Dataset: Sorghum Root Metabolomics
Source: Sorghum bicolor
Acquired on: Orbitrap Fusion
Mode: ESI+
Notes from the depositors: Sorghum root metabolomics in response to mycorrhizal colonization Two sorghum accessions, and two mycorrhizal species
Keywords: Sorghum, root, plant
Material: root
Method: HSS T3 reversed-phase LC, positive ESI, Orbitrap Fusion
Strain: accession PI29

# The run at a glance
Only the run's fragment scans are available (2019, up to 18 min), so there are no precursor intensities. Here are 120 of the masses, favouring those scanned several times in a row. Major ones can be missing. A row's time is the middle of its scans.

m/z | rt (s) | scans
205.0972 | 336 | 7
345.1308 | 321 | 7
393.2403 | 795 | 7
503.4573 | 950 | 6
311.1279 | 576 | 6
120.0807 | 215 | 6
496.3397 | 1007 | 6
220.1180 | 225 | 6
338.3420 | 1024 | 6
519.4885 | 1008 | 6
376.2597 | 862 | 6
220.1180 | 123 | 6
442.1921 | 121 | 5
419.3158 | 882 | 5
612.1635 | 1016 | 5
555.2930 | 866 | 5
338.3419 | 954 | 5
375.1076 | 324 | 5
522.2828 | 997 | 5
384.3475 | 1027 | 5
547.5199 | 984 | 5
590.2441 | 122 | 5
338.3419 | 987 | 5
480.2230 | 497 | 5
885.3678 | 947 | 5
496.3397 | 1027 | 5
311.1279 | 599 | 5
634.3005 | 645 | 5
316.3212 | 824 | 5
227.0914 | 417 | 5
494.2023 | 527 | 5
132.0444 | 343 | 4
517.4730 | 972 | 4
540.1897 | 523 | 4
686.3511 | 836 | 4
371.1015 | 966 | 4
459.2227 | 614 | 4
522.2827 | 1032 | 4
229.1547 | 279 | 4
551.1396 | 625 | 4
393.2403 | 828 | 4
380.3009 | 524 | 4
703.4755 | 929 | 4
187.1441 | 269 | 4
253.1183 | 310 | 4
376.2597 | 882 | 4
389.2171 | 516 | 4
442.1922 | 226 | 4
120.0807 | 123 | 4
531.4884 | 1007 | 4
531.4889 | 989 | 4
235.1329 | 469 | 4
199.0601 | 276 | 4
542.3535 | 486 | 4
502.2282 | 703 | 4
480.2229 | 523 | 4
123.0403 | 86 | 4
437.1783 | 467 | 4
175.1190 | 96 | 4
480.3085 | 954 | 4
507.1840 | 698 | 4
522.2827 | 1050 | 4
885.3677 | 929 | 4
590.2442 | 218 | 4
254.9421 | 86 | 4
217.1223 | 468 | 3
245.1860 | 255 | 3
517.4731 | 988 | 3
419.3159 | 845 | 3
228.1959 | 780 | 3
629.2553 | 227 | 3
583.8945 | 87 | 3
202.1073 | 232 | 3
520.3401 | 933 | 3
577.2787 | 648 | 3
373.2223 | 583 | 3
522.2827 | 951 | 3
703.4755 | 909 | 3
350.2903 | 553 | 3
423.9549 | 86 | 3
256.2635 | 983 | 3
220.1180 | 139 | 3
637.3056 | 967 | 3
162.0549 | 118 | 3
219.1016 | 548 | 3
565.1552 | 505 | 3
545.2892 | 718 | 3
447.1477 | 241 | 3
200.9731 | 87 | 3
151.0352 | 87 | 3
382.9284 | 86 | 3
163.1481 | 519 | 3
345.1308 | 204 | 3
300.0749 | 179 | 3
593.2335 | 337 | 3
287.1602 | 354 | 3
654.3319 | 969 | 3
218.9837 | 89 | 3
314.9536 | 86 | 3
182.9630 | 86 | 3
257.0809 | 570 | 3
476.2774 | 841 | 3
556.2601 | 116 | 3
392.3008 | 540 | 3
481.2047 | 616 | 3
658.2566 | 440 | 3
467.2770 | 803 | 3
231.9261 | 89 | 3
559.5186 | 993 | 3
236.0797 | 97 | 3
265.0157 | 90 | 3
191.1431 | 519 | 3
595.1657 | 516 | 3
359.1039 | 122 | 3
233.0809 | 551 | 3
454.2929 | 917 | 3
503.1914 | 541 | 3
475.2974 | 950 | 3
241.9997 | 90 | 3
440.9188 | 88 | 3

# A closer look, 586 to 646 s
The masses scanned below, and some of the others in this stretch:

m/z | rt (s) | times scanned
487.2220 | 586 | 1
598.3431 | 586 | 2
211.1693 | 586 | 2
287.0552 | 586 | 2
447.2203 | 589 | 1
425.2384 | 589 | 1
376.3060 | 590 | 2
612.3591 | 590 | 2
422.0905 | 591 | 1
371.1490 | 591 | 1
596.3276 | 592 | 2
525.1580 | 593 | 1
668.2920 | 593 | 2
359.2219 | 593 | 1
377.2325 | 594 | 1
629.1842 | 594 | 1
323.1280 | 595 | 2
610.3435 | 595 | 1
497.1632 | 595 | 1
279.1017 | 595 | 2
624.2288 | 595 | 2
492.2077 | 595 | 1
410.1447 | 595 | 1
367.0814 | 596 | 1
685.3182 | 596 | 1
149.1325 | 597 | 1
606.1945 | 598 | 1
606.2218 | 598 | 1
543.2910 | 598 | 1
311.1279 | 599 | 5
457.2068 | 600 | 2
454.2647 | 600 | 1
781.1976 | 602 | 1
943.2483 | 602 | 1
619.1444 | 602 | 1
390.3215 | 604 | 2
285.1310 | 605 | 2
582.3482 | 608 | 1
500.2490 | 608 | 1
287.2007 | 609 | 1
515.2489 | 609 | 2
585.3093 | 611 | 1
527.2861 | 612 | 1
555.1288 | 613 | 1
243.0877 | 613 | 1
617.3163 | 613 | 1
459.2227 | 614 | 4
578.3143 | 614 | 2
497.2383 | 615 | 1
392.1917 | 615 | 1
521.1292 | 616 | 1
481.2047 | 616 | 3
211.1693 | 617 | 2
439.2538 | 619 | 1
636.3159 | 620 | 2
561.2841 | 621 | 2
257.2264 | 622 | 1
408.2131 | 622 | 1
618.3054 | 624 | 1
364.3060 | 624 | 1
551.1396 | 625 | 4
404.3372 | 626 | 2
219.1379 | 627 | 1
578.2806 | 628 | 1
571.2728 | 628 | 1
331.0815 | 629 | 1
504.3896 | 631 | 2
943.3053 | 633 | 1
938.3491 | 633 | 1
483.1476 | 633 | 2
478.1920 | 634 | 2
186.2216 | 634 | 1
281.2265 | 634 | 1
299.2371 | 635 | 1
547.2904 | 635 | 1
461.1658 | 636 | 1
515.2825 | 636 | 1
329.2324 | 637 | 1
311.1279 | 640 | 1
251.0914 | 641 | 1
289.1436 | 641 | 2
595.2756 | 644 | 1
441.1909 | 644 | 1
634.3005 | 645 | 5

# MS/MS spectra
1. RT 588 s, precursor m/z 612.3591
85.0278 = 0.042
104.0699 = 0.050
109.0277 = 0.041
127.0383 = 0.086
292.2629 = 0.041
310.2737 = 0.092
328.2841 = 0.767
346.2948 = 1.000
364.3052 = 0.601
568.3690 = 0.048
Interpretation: Likely formula C28H53NO13 ([M+H]+, ion C28H54NO13+).
Peak assignments:
85.0278 = C4H5O2+
104.0699 = C4H10NO2+
109.0277 = C6H5O2+
127.0383 = C6H7O3+
292.2629 = C19H34NO+
310.2737 = C19H36NO2+
328.2841 = C19H38NO3+
364.3052 = C19H42NO5+

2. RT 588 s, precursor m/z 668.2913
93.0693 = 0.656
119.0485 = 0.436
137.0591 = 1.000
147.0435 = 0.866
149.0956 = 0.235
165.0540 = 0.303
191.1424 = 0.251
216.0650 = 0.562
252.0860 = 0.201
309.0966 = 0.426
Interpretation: Likely formula C32H45NO14 ([M+H]+, ion C32H46NO14+).
Peak assignments:
93.0693 = C7H9+
119.0485 = C8H7O+
137.0591 = C8H9O2+
147.0435 = C9H7O2+
149.0956 = C10H13O+
165.0540 = C9H9O3+
191.1424 = C13H19O+
216.0650 = C12H10NO3+
252.0860 = C12H14NO5+

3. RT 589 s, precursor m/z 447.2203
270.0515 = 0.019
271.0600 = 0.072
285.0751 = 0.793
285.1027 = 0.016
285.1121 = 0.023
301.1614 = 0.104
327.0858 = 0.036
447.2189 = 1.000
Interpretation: Ion formula C19H36NaO10+; adduct and structure open. This ion alone may not settle the call.

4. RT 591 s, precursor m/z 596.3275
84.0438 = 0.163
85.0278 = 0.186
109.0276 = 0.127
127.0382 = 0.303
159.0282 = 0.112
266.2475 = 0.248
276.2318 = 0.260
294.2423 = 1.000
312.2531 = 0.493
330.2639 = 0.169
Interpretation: Likely formula C27H49NO13 ([M+H]+, ion C27H50NO13+).
Peak assignments:
84.0438 = C4H6NO+
85.0278 = C4H5O2+
109.0276 = C6H5O2+
127.0382 = C6H7O3+
159.0282 = C6H7O5+
266.2475 = C17H32NO+
276.2318 = C18H30NO+
294.2423 = C18H32NO2+

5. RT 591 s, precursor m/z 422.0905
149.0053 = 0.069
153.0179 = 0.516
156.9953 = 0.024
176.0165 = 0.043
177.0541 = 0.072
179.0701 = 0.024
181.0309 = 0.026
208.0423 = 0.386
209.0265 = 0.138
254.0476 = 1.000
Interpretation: Tentative composition C19H20NO8S+.
Peak assignments:
149.0053 = C8H5OS+
153.0179 = C7H5O4+
176.0165 = C9H6NOS+
177.0541 = C10H9O3+
208.0423 = C10H10NO2S+
209.0265 = C10H9O3S+
254.0476 = C11H12NO4S+

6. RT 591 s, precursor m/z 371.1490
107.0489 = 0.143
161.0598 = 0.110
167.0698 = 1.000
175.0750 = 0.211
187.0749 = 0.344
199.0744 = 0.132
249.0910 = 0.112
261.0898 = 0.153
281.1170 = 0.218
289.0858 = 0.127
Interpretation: Tentative composition C21H23O6+.
Possible structures for C21H24O7 [M+H-H2O]+ (probability):
Simulanol, COc1cc(C2Oc3c(OC)cc(C=CCO)cc3C2CO)cc(OC)c1O, p=20%
none of these, p=80%
Peak assignments:
107.0489 = C7H7O+
161.0598 = C10H9O2+
167.0698 = C9H11O3+
175.0750 = C11H11O2+
187.0749 = C12H11O2+
199.0744 = C13H11O2+
261.0898 = C18H13O2+
281.1170 = C18H17O3+ loss of C3H6O3

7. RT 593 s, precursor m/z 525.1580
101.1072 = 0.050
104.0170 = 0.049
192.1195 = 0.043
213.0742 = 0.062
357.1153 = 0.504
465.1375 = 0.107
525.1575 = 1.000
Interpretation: Likely formula C22H30O13 ([M+Na]+, ion C22H30NaO13+).

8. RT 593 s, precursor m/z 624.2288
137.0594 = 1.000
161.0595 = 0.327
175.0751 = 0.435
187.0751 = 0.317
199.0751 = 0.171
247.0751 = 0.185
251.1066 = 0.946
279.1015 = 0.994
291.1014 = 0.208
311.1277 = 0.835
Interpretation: Likely formula C29H34O14 ([M+NH4]+, ion C29H38NO14+).

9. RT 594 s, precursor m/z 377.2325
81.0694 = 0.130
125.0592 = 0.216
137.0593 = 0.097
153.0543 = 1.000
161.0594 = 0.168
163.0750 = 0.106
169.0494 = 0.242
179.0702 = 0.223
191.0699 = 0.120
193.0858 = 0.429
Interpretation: Likely formula C22H32O5 ([M+H]+, ion C22H33O5+).
Peak assignments:
81.0694 = C6H9+
125.0592 = C7H9O2+
137.0593 = C8H9O2+
153.0543 = C8H9O3+
161.0594 = C10H9O2+
163.0750 = C10H11O2+
169.0494 = C8H9O4+
179.0702 = C10H11O3+
191.0699 = C11H11O3+
193.0858 = C11H13O3+

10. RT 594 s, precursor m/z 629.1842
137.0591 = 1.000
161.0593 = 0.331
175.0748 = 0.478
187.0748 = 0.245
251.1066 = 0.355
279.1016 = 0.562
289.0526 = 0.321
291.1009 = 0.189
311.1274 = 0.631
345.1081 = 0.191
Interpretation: Comes out with scan 8, and together they fit one molecule, C29H34O14, as [M+NH4]+ there and [M+Na]+ here. So this ion is probably C29H34NaO14+.
Possible structures for C29H34O14 [M+Na]+ (probability):
COc1cc(C2Oc3c(OC)cc(C=CCOC4OC(COC(=O)CC(=O)O)C(O)C(O)C4O)cc3C2CO)ccc1O (in silico), p=14%
none of these, p=86%
Peak assignments:
137.0591 = C8H9O2+
161.0593 = C10H9O2+
175.0748 = C11H11O2+
187.0748 = C12H11O2+
289.0526 = C9H14NaO9+
291.1009 = C19H15O3+
311.1274 = C19H19O4+
345.1081 = C20H18NaO4+

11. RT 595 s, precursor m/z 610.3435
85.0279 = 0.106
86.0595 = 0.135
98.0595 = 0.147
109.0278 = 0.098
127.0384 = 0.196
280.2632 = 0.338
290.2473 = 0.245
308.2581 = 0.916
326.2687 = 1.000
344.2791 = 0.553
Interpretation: Tentative composition C28H52NO13+.

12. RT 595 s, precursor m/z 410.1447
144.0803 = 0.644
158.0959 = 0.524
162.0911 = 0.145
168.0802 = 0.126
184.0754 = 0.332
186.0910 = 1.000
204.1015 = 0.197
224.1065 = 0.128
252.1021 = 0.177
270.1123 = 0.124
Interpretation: By mass alone: 168.0802 C12H10N+, 158.0959 C11H12N+, 144.0803 C10H10N+. Formula candidates: C20H23ClF2N3O2+ 0.29; C19H23F2N3O3P+ 0.13.

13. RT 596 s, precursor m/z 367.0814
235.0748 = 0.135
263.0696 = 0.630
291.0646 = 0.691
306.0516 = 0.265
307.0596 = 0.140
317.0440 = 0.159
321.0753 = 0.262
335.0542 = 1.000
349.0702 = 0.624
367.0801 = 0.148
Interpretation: Likely formula C20H14O7 ([M+H]+, ion C20H15O7+).
Peak assignments:
235.0748 = C16H11O2+
263.0696 = C17H11O3+
291.0646 = C18H11O4+ loss of C2H4O3
306.0516 = C18H10O5+•
307.0596 = C18H11O5+ loss of C2H4O2
321.0753 = C19H13O5+ loss of CH2O2
335.0542 = C19H11O6+ loss of CH4O
367.0801 = C20H15O7+ (precursor)

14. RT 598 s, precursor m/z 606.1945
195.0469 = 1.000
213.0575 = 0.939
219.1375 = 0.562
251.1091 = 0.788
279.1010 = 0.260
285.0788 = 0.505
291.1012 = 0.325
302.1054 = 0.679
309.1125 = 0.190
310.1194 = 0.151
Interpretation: No confident match or formula.

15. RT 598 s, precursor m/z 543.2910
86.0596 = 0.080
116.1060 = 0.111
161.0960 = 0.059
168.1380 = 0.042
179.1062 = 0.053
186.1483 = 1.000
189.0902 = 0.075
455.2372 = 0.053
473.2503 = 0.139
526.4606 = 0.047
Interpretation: By mass alone: 116.1060 C6H14NO+, 86.0596 C4H8NO+. Formula candidates: C26H43N2O10+ 0.36.

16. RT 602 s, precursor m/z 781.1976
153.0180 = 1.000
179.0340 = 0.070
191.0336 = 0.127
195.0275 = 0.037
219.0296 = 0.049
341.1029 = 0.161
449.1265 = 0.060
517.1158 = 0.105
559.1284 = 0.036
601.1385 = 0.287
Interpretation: Tentative composition C38H37O18+.
Peak assignments:
153.0180 = C7H5O4+
179.0340 = C9H7O4+
191.0336 = C10H7O4+
449.1265 = C18H25O13+
517.1158 = C21H25O15+
601.1385 = C25H29O17+

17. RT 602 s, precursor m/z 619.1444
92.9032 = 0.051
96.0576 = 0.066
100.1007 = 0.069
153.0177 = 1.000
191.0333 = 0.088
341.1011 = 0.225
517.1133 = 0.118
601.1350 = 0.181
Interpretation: Likely formula C32H26O13 ([M+H]+, ion C32H27O13+).
Peak assignments:
153.0177 = C7H5O4+
191.0333 = C10H7O4+
341.1011 = C19H17O6+

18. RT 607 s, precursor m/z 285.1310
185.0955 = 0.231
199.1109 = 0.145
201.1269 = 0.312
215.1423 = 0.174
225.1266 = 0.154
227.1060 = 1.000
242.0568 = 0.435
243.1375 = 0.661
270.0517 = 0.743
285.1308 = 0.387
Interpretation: Ion formula C12H22NaO6+; adduct and structure open. This ion alone may not settle the call.

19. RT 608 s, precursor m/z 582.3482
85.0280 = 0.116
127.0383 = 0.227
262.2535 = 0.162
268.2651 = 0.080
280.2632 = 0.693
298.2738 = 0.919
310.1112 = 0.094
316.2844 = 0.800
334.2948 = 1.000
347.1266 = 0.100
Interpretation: By mass alone: 127.0383 C6H7O3+, 85.0280 C4H5O2+.

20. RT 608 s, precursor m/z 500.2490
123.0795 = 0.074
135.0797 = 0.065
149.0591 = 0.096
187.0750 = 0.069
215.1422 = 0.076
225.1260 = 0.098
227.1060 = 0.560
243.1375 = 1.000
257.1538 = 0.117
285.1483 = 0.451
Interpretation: Likely formula C24H34O10 ([M+NH4]+, ion C24H38NO10+).
Peak assignments:
123.0795 = C8H11O+
135.0797 = C9H11O+
149.0591 = C9H9O2+
187.0750 = C12H11O2+
215.1422 = C15H19O+
225.1260 = C16H17O+
227.1060 = C15H15O2+
243.1375 = C16H19O2+

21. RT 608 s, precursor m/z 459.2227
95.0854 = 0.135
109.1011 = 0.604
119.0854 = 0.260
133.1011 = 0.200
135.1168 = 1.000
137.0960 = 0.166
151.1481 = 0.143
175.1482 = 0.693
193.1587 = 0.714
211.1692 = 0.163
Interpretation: Tentatively CC1=CC(=O)CC(C)(C)C1CCC(C)OC1OC(COC(=O)CC(=O)O)C(O)C(O)C1O or a related isomer (C22H34O10, [M+H]+).
Peak assignments:
95.0854 = C7H11+
109.1011 = C8H13+
119.0854 = C9H11+
133.1011 = C10H13+
135.1168 = C10H15+
137.0960 = C9H13O+
151.1481 = C11H19+
175.1482 = C13H19+
193.1587 = C13H21O+
211.1692 = C13H23O2+

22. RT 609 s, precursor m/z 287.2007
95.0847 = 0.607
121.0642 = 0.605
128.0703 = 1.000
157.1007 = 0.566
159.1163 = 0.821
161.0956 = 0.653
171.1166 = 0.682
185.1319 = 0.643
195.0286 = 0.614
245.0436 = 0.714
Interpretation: Ion formula C19H27O2+; adduct and structure open.
Peak assignments:
95.0847 = C7H11+
121.0642 = C8H9O+
157.1007 = C12H13+
159.1163 = C12H15+
161.0956 = C11H13O+
171.1166 = C13H15+
185.1319 = C14H17+

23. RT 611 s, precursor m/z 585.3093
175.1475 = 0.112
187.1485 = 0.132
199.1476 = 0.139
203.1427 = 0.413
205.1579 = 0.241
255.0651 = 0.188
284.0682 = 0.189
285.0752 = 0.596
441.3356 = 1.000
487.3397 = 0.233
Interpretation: Tentative composition C30H49O9S+.
Peak assignments:
175.1475 = C13H19+
199.1476 = C15H19+
203.1427 = C14H19O+
205.1579 = C14H21O+
285.0752 = C16H13O5+
441.3356 = C29H45O3+
487.3397 = C30H47O5+ loss of H2O4S

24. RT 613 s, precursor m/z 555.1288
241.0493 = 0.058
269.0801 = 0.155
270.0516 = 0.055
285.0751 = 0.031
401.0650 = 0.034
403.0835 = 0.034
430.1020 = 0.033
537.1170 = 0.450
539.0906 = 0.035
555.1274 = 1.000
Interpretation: Tentative composition C31H23O10+. A better scan would help confirm this.
Peak assignments:
241.0493 = C14H9O4+
269.0801 = C16H13O4+
270.0516 = C15H10O5+•
285.0751 = C16H13O5+
537.1170 = C31H21O9+ loss of H2O
555.1274 = C31H23O10+ (precursor)

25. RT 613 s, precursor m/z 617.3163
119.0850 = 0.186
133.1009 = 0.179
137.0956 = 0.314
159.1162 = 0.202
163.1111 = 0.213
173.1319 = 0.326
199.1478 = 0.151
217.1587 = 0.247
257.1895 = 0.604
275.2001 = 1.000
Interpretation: Likely formula C30H48O13 ([M+H]+, ion C30H49O13+).
Possible structures for C30H48O13 [M+H]+ (probability):
CC(C=CC1(O)C(C)=CC(=O)CC1(C)C)=CCCC(C)OC1OC(CO)C(OC2OC(CO)C(O)C(O)C2O)C(O)C1O, p=14%
none of these, p=86%
Peak assignments:
119.0850 = C9H11+
133.1009 = C10H13+
137.0956 = C9H13O+
159.1162 = C12H15+
163.1111 = C11H15O+
173.1319 = C13H17+
199.1478 = C15H19+
217.1587 = C15H21O+
257.1895 = C18H25O+
275.2001 = C18H27O2+

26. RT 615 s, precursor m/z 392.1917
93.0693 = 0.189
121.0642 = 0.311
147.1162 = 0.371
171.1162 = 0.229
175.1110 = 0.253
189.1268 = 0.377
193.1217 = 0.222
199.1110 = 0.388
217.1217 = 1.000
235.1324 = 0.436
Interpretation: [M+NH4]+ of C17H26O9; probably CC(CC=CCC(C)C(CC(=O)O)OC(=O)CC(=O)O)C(O)CC(=O)O or a near isomer.
Peak assignments:
93.0693 = C7H9+
121.0642 = C8H9O+
147.1162 = C11H15+
171.1162 = C13H15+
175.1110 = C12H15O+
189.1268 = C13H17O+
193.1217 = C12H17O2+
199.1110 = C14H15O+
217.1217 = C14H17O2+
235.1324 = C14H19O3+

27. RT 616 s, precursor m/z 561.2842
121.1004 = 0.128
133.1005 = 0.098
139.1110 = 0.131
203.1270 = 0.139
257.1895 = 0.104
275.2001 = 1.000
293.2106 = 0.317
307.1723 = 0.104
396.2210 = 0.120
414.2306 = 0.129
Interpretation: By mass alone: 139.1110 C9H15O+, 133.1005 C10H13+, 121.1004 C9H13+. Formula candidates: C26H45N2O9S+ 0.09.

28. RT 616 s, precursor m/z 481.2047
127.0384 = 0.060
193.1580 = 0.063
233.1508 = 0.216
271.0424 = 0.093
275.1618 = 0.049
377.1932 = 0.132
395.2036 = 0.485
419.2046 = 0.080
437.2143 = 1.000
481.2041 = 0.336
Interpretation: Comes out with scan 21, and together they fit one molecule, C22H34O10, as [M+H]+ there and [M+Na]+ here. That would make the ion C22H34NaO10+.

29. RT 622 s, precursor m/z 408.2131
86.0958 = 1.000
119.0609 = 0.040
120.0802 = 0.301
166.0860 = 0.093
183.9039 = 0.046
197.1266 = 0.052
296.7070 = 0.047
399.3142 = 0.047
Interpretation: Tentatively Glu-Leu-Phe, CC(C)CC(NC(=O)C(N)CCC(=O)O)C(=O)NC(Cc1ccccc1)C(=O)O or a related isomer (C20H29N3O6, [M+H]+). Likely class: Polypeptides.
Possible structures for C20H29N3O6 [M+H]+ (probability):
Glu-Leu-Phe, CC(C)CC(NC(=O)C(N)CCC(=O)O)C(=O)NC(Cc1ccccc1)C(=O)O, p=9%
Glu-Ile-Phe, CCC(C)C(NC(=O)C(N)CCC(=O)O)C(=O)NC(Cc1ccccc1)C(=O)O, p=7%
none of these, p=84%
Peak assignments:
86.0958 = C5H12N+
120.0802 = C8H10N+
166.0860 = C9H12NO2+
197.1266 = C10H17N2O2+

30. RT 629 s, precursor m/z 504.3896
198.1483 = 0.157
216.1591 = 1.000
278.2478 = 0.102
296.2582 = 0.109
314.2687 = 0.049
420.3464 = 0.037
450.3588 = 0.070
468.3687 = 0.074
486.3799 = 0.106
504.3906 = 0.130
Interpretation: Tentative composition C27H54NO7+.
Peak assignments:
198.1483 = C11H20NO2+
216.1591 = C11H22NO3+
504.3906 = C27H54NO7+ (precursor)

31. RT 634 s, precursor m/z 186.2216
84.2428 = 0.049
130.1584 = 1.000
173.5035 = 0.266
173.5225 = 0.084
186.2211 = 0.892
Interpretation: Ion formula C12H28N+; adduct and structure open. A better scan would help confirm this.
Peak assignments:
130.1584 = C8H20N+ loss of C4H8
186.2211 = C12H28N+ (precursor)

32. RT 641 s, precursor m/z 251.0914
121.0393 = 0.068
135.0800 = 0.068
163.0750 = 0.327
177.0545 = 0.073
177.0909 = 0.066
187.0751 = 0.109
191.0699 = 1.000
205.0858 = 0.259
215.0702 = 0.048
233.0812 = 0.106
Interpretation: Likely formula C13H14O5 ([M+H]+, ion C13H15O5+).
Peak assignments:
135.0800 = C9H11O+
163.0750 = C10H11O2+ loss of C3H4O3
177.0545 = C10H9O3+ loss of C3H6O2
177.0909 = C11H13O2+ loss of C2H2O3
187.0751 = C12H11O2+ loss of CH2O2 + H2O
191.0699 = C11H11O3+ loss of C2H4O2
205.0858 = C12H13O3+ loss of CH2O2
215.0702 = C13H11O3+ loss of 2 H2O

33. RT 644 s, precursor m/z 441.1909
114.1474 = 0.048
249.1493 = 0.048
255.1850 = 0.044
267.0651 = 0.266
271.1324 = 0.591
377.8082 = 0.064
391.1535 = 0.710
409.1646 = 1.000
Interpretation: Likely formula C25H28O7 ([M+H]+, ion C25H29O7+).

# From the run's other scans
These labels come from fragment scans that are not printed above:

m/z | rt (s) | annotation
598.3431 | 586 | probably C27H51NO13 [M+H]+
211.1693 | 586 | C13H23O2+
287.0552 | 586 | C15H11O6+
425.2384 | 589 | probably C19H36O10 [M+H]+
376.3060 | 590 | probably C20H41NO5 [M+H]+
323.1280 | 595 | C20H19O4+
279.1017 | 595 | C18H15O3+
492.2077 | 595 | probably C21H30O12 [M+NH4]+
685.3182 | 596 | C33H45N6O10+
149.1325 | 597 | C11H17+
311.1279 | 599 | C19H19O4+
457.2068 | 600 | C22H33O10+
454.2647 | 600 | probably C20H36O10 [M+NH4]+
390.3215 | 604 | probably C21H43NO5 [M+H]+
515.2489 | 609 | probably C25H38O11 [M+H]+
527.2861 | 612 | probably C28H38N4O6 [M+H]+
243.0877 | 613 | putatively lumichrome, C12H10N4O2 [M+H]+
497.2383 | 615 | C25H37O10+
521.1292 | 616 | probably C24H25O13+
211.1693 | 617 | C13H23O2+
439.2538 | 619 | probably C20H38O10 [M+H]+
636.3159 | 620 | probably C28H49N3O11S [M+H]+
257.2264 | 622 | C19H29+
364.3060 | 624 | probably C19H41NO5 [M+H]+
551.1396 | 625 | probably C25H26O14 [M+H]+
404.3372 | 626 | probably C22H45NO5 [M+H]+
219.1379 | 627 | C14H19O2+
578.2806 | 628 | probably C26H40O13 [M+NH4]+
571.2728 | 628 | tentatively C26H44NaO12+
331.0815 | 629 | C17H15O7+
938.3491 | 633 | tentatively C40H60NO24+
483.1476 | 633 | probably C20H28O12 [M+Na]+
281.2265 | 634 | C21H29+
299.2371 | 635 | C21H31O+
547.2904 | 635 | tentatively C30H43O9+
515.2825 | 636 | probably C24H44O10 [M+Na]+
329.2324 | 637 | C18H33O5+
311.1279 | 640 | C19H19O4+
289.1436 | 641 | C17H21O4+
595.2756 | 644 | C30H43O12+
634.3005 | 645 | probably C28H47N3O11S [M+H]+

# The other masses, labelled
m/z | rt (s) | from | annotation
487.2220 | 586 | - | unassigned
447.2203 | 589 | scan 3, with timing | probably [M+Na]+ of the molecule that gives 425.2384 (C19H36O10)
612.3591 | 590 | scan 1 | probably C28H53NO13 [M+H]+
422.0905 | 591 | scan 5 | tentatively C19H20NO8S+
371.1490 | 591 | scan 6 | tentatively C21H23O6+
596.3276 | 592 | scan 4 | probably C27H49NO13 [M+H]+
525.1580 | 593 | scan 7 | probably C22H30O13 [M+Na]+
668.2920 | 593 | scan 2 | probably C32H45NO14 [M+H]+
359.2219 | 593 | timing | probably [M+H-H2O]+ of the molecule that gives 377.2325 (C22H32O5)
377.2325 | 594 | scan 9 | probably C22H32O5 [M+H]+
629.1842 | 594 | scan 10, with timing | probably [M+Na]+ of the molecule that gives 624.2288 (C29H34O14)
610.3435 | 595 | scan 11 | tentatively C28H52NO13+
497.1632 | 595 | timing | probably [M+Na]+ of the molecule that gives 492.2077 (C21H30O12)
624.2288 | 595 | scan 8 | probably C29H34O14 [M+NH4]+
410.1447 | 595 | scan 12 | unassigned
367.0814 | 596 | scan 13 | probably C20H14O7 [M+H]+
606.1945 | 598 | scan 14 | unassigned
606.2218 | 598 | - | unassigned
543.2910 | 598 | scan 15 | unassigned
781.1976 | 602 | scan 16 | tentatively C38H37O18+
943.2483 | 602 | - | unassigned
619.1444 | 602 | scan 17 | probably C32H26O13 [M+H]+
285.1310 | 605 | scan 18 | probably C12H22NaO6+
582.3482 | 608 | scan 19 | unassigned
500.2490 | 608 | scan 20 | probably C24H34O10 [M+NH4]+
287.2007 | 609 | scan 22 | C19H27O2+
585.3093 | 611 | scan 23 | tentatively C30H49O9S+
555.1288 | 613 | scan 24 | tentatively C31H23O10+
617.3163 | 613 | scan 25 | probably C30H48O13 [M+H]+
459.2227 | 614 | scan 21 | tentatively CC1=CC(=O)CC(C)(C)C1CCC(C)OC1OC(COC(=O)CC(=O)O)C(O)C(O)C1O or an isomer, C22H34O10 [M+H]+
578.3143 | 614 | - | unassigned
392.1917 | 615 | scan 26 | likely CC(CC=CCC(C)C(CC(=O)O)OC(=O)CC(=O)O)C(O)CC(=O)O or an isomer, C17H26O9 [M+NH4]+
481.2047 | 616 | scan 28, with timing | probably [M+Na]+ of the molecule that gives 459.2227 (C22H34O10)
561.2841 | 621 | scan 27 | unassigned
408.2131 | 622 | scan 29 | tentatively Glu-Leu-Phe or an isomer, C20H29N3O6 [M+H]+
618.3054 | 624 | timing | probably [M+H-H2O]+ of the molecule that gives 636.3159 (C28H49N3O11S)
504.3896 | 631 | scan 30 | tentatively C27H54NO7+
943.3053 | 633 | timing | probably [2M+Na]+ of the molecule that gives 483.1476 (C20H28O12)
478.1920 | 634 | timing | probably [M+NH4]+ of the molecule that gives 483.1476 (C20H28O12)
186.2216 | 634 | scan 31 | probably C12H28N+
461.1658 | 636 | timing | probably [M+H]+ of the molecule that gives 483.1476 (C20H28O12)
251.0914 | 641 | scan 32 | probably C13H14O5 [M+H]+
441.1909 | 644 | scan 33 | probably C25H28O7 [M+H]+

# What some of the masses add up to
- At 589 s, 2 masses probably come from one molecule, C19H36O10: 425.2384 [M+H]+ and 447.2203 [M+Na]+.
- At 594 s, 2 masses probably come from one molecule, C22H32O5: 377.2325 [M+H]+ and 359.2219 [M+H-H2O]+.
- At 595 s, 2 masses probably come from one molecule, C29H34O14: 624.2288 [M+NH4]+ and 629.1842 [M+Na]+.
- At 595 s, 2 masses probably come from one molecule, C21H30O12: 492.2077 [M+NH4]+ and 497.1632 [M+Na]+.
- At 614 s, 2 masses probably come from one molecule, tentatively CC1=CC(=O)CC(C)(C)C1CCC(C)OC1OC(COC(=O)CC(=O)O)C(O)C(O)C1O or an isomer (C22H34O10): 459.2227 [M+H]+ and 481.2047 [M+Na]+.
- At 620 s, 2 masses probably come from one molecule, C28H49N3O11S: 636.3159 [M+H]+ and 618.3054 [M+H-H2O]+.
- At 633 s, 4 masses probably come from one molecule, C20H28O12: 483.1476 [M+Na]+, 461.1658 [M+H]+, 478.1920 [M+NH4]+ and 943.3053 [2M+Na]+.